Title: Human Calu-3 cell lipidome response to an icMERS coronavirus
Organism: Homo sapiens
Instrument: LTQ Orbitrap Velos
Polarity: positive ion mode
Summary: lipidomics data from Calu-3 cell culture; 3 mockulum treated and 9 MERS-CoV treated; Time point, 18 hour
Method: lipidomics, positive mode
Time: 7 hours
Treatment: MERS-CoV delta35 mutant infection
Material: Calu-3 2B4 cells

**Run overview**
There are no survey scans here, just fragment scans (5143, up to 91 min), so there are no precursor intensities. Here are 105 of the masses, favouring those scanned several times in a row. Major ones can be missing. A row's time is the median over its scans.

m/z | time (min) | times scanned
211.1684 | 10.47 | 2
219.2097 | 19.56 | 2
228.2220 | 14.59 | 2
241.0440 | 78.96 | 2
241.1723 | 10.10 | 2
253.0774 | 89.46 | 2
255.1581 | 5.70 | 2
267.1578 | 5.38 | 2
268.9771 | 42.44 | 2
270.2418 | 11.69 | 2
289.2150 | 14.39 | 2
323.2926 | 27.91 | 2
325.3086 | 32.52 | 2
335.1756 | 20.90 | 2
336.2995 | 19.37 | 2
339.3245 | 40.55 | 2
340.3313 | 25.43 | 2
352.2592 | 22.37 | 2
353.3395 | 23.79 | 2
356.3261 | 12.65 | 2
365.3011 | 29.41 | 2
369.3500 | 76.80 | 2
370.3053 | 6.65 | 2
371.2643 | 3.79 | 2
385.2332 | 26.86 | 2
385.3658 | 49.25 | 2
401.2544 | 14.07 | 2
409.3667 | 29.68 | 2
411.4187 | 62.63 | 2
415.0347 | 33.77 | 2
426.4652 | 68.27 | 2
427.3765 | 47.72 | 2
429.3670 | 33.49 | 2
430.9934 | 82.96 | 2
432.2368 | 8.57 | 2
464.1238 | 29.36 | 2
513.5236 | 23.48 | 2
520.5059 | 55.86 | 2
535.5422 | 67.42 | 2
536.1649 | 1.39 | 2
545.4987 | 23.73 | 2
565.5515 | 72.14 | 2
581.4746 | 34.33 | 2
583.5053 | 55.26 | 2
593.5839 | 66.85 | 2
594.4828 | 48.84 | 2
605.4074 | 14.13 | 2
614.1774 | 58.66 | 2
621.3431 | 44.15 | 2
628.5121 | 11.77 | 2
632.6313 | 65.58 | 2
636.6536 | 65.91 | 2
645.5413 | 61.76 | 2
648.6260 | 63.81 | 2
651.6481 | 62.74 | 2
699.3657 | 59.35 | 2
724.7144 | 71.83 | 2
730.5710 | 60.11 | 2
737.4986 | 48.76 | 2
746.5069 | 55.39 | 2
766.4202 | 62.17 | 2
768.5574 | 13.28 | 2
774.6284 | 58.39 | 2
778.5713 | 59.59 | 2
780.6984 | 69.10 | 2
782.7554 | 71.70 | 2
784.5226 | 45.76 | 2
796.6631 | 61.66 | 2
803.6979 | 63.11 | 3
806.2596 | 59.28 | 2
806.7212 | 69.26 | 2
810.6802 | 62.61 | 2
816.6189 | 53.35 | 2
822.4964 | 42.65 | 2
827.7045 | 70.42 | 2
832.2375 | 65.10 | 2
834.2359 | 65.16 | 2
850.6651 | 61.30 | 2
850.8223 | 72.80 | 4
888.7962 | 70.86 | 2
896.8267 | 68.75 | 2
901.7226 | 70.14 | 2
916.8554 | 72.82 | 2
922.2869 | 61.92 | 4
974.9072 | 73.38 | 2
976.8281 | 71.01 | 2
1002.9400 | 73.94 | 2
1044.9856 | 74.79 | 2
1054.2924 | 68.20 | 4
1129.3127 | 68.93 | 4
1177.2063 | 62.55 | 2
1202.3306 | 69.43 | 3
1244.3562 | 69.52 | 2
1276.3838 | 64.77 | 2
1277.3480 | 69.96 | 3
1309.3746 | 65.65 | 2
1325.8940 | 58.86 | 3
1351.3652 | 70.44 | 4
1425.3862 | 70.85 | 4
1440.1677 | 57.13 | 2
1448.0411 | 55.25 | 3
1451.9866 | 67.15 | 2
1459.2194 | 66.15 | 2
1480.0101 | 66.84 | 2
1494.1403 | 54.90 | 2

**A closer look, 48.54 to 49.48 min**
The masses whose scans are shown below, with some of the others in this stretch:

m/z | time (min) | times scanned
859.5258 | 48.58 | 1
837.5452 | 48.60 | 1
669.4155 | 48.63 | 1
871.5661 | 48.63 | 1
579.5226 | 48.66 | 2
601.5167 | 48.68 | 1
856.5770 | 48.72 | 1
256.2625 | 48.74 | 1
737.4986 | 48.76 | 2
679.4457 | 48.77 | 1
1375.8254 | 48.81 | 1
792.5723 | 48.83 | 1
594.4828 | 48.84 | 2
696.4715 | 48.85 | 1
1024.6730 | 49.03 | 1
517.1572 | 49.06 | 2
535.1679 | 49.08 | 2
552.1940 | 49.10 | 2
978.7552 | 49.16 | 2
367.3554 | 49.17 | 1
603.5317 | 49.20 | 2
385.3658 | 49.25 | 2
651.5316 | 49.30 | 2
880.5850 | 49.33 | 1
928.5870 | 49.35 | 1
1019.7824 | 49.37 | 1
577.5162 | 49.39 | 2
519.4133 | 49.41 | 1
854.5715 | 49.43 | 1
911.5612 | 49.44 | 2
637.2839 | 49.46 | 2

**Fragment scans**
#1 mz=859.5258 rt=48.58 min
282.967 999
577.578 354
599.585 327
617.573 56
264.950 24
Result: Tentative composition C43H81NaO13P+. This scan alone may not settle the call.

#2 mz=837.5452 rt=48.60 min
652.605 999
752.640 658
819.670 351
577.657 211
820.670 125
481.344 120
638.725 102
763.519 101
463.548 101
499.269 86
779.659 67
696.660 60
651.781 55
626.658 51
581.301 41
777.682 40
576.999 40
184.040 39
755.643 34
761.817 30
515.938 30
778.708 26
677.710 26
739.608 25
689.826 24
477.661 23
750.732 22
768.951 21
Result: Tentative composition C43H82O13P+. Another ion of the same compound would help confirm this.

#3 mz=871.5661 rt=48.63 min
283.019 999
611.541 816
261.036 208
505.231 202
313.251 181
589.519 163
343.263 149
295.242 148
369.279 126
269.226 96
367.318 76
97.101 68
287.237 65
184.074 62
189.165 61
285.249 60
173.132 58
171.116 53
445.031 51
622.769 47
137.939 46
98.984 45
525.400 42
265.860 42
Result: Small ions: 173.132 C13H17+, 171.116 C13H15+, 97.101 C7H13+.

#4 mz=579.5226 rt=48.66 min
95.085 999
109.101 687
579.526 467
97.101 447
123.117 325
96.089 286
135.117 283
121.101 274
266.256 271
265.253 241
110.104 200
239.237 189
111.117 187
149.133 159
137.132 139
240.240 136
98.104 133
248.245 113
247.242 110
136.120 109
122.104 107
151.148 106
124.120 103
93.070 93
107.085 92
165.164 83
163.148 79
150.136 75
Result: Small ions: 165.164 C12H21+, 163.148 C12H19+, 151.148 C11H19+, 149.133 C11H17+, 137.132 C10H17+, 135.117 C10H15+, 123.117 C9H15+, 121.101 C9H13+, 111.117 C8H15+, 109.101 C8H13+, 107.085 C8H11+, 97.101 C7H13+, 95.085 C7H11+, 93.070 C7H9+. Ranked ion formulas (unconfirmed): C39H67N2O+, score 0.11.

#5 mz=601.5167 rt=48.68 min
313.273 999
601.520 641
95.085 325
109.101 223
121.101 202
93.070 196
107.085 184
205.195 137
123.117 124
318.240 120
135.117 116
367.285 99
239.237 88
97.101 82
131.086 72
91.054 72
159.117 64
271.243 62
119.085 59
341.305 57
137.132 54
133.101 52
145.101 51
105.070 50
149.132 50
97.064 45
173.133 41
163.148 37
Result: Tentative composition C39H69O4+.
Peak formulas, by exact mass:
91.054 = C7H7+
93.070 = C7H9+
95.085 = C7H11+
97.064 = C6H9O+
97.101 = C7H13+
105.070 = C8H9+
107.085 = C8H11+
109.101 = C8H13+
119.085 = C9H11+
121.101 = C9H13+
123.117 = C9H15+
131.086 = C10H11+
133.101 = C10H13+
135.117 = C10H15+
137.132 = C10H17+
145.101 = C11H13+
149.132 = C11H17+
159.117 = C12H15+
173.133 = C13H17+
205.195 = C15H25+
239.237 = C16H31O+
271.243 = C20H31+
313.273 = C19H37O3+
341.305 = C21H41O3+
367.285 = C22H39O4+
601.520 = C39H69O4+ (precursor)

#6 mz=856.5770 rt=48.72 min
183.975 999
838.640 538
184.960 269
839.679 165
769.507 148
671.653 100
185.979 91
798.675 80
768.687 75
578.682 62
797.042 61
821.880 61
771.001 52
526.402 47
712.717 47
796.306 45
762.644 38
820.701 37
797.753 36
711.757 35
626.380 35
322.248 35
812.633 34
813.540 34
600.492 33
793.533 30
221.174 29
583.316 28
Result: Tentative composition C43H85NO13P+. What was isolated is the M+2 isotope of that ion.

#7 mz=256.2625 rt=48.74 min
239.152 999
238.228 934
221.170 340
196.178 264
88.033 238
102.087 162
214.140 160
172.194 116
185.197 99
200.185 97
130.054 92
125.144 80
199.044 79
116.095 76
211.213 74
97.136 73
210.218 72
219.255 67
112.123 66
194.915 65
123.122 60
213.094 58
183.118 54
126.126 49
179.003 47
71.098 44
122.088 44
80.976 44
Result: Tentative composition C16H34NO+. Some main peaks are unassigned, so the spectrum may be mixed.

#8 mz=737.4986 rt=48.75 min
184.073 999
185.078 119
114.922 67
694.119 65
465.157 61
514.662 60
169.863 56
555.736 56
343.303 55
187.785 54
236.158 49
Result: Tentative composition C44H70N2O5P+. Another ion of the same compound would help confirm this. Estimated probability 0.52.
Peak formulas, by exact mass:
184.073 = C5H15NO4P+

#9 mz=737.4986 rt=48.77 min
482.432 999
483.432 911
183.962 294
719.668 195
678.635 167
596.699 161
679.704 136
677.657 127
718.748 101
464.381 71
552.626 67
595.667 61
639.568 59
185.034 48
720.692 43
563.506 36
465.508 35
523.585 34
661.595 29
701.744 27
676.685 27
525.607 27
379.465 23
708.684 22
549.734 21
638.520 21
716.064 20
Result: Tentative composition C44H70N2O5P+. Another ion of the same compound would help confirm this.

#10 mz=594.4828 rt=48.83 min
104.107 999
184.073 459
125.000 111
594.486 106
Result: Composition C32H69NO6P+; not identified further. Estimated probability 1.00.
Peak formulas, by exact mass:
104.107 = C5H14NO+
125.000 = C2H6O4P+
184.073 = C5H15NO4P+
594.486 = C32H69NO6P+ (precursor)

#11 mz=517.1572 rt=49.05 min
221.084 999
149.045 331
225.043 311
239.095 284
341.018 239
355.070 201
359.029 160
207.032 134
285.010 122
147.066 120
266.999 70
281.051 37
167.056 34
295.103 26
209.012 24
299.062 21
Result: Reads as siloxane background ion. Estimated probability 0.95.

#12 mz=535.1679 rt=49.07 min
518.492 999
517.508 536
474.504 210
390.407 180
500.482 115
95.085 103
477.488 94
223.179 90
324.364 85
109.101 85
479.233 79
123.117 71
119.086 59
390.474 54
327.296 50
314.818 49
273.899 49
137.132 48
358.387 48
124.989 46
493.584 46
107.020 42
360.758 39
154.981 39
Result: Small ions: 123.117 C9H15+, 119.086 C9H11+, 109.101 C8H13+, 95.085 C7H11+.

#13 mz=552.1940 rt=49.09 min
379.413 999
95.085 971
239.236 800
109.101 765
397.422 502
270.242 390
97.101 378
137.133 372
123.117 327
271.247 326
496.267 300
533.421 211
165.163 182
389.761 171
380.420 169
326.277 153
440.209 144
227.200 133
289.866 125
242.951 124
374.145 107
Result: Small ions: 137.133 C10H17+, 123.117 C9H15+, 109.101 C8H13+, 97.101 C7H13+, 95.085 C7H11+.

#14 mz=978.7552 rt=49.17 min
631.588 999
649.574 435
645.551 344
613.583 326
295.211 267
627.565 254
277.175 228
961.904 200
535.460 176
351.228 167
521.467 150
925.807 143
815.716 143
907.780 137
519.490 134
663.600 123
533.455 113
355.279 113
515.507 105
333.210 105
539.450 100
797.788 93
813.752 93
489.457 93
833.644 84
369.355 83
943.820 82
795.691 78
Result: Tentative composition C57H104NO11+. This scan alone may not settle the call. Estimated probability 0.75.
Peak formulas, by exact mass:
295.211 = C14H31O6+
333.210 = C23H27NO+•
515.507 = C35H65NO+•
631.588 = C38H79O6+
649.574 = C41H77O5+
815.716 = C55H93NO3+•

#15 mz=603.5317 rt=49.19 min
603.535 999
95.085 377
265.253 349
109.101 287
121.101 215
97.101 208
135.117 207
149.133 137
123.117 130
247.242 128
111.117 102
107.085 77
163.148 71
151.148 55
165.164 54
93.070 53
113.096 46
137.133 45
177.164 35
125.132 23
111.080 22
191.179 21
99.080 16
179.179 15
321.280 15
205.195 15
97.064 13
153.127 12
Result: Likely formula C39H72O5 ([M+H-H2O]+, ion C39H71O4+). Estimated probability 0.96.
Peak formulas, by exact mass:
93.070 = C7H9+
95.085 = C7H11+
97.101 = C7H13+
99.080 = C6H11O+
107.085 = C8H11+
109.101 = C8H13+
111.080 = C7H11O+
111.117 = C8H15+
113.096 = C7H13O+
121.101 = C9H13+
123.117 = C9H15+
125.132 = C9H17+
135.117 = C10H15+
137.133 = C10H17+
149.133 = C11H17+
151.148 = C11H19+
163.148 = C12H19+
165.164 = C12H21+
177.164 = C13H21+
179.179 = C13H23+
191.179 = C14H23+
247.242 = C18H31+
265.253 = C18H33O+
603.535 = C39H71O4+ (precursor)

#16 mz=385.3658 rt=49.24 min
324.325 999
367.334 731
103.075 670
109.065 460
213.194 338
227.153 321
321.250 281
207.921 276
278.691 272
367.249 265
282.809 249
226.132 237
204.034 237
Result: Tentative composition C24H49O3+. Another ion of the same compound would help confirm this.

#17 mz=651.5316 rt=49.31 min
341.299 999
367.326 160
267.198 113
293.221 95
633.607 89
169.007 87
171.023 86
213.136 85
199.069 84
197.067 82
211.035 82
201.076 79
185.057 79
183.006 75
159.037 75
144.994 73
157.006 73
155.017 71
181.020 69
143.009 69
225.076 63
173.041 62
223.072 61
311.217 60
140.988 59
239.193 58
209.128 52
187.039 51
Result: Composition C43H71O4+; not identified further. This scan alone may not settle the call. Some main peaks are unassigned, so the spectrum may be mixed.

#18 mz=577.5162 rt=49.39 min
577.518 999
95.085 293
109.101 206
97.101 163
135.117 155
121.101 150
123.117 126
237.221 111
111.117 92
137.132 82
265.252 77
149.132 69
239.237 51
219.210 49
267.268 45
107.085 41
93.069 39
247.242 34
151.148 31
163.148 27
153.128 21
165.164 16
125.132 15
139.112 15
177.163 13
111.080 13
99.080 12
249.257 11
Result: Composition C37H69O4+; not identified further. Estimated probability 1.00.
Peak formulas, by exact mass:
93.069 = C7H9+
95.085 = C7H11+
97.101 = C7H13+
99.080 = C6H11O+
107.085 = C8H11+
109.101 = C8H13+
111.080 = C7H11O+
111.117 = C8H15+
121.101 = C9H13+
123.117 = C9H15+
125.132 = C9H17+
135.117 = C10H15+
137.132 = C10H17+
139.112 = C9H15O+
149.132 = C11H17+
151.148 = C11H19+
153.128 = C10H17O+
163.148 = C12H19+
165.164 = C12H21+
177.163 = C13H21+
219.210 = C16H27+
237.221 = C16H29O+
239.237 = C16H31O+
247.242 = C18H31+
265.252 = C18H33O+
267.268 = C18H35O+
577.518 = C37H69O4+ (precursor)

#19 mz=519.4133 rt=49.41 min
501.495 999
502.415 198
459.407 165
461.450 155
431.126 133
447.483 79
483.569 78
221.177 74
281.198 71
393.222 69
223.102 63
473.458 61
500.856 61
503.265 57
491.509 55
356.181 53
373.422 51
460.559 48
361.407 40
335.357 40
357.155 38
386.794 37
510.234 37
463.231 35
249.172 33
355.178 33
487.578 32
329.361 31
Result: Tentative composition C31H55N2O4+. This scan alone may not settle the call.

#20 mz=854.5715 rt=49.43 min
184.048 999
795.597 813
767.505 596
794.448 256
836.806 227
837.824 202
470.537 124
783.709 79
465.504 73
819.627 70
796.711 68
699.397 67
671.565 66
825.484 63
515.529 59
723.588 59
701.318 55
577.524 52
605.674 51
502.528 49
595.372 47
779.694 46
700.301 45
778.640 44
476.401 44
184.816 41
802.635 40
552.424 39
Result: Tentative composition C43H85NO13P+. Some main peaks are unassigned, so the spectrum may be mixed.

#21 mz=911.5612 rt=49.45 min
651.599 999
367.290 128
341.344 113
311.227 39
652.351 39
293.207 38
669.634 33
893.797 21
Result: Likely formula C49H83O13P ([M+H]+, ion C49H84O13P+). This scan alone may not settle the call. Estimated probability 0.87.

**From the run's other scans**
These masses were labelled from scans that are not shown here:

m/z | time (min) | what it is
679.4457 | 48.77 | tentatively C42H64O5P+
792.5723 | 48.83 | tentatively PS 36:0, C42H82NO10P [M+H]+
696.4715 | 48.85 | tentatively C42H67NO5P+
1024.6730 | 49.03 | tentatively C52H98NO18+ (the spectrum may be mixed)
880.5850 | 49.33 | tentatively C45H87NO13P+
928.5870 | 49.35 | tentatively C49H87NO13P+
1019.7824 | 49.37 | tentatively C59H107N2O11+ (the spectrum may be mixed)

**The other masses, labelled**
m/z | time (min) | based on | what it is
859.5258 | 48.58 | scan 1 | tentatively C43H81NaO13P+
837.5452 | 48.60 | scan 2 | tentatively C43H82O13P+
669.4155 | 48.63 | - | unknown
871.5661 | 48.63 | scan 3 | unknown
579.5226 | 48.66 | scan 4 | unknown
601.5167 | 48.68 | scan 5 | tentatively C39H69O4+
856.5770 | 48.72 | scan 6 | perhaps an isotope peak of C43H85NO13P+
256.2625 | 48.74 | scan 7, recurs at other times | tentatively C16H34NO+ (the spectrum may be mixed) (perhaps background, or a peak's tail)
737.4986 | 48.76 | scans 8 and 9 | tentatively C44H70N2O5P+
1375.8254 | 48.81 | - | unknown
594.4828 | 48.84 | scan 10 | C32H69NO6P+
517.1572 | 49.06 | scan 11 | probably a siloxane background ion
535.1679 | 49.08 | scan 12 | unknown
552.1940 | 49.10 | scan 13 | unknown
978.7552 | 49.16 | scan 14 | tentatively C57H104NO11+
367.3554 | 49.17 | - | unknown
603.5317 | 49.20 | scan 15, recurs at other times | probably C39H72O5 [M+H-H2O]+ (perhaps background, or a peak's tail)
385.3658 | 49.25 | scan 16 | tentatively C24H49O3+
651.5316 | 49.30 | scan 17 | probably C43H71O4+ (the spectrum may be mixed)
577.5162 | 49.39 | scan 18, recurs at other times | C37H69O4+ (perhaps background, or a peak's tail)
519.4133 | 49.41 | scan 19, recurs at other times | tentatively C31H55N2O4+ (perhaps background, or a peak's tail)
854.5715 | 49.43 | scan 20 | tentatively C43H85NO13P+ (the spectrum may be mixed)
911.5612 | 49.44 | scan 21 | probably C49H83O13P [M+H]+
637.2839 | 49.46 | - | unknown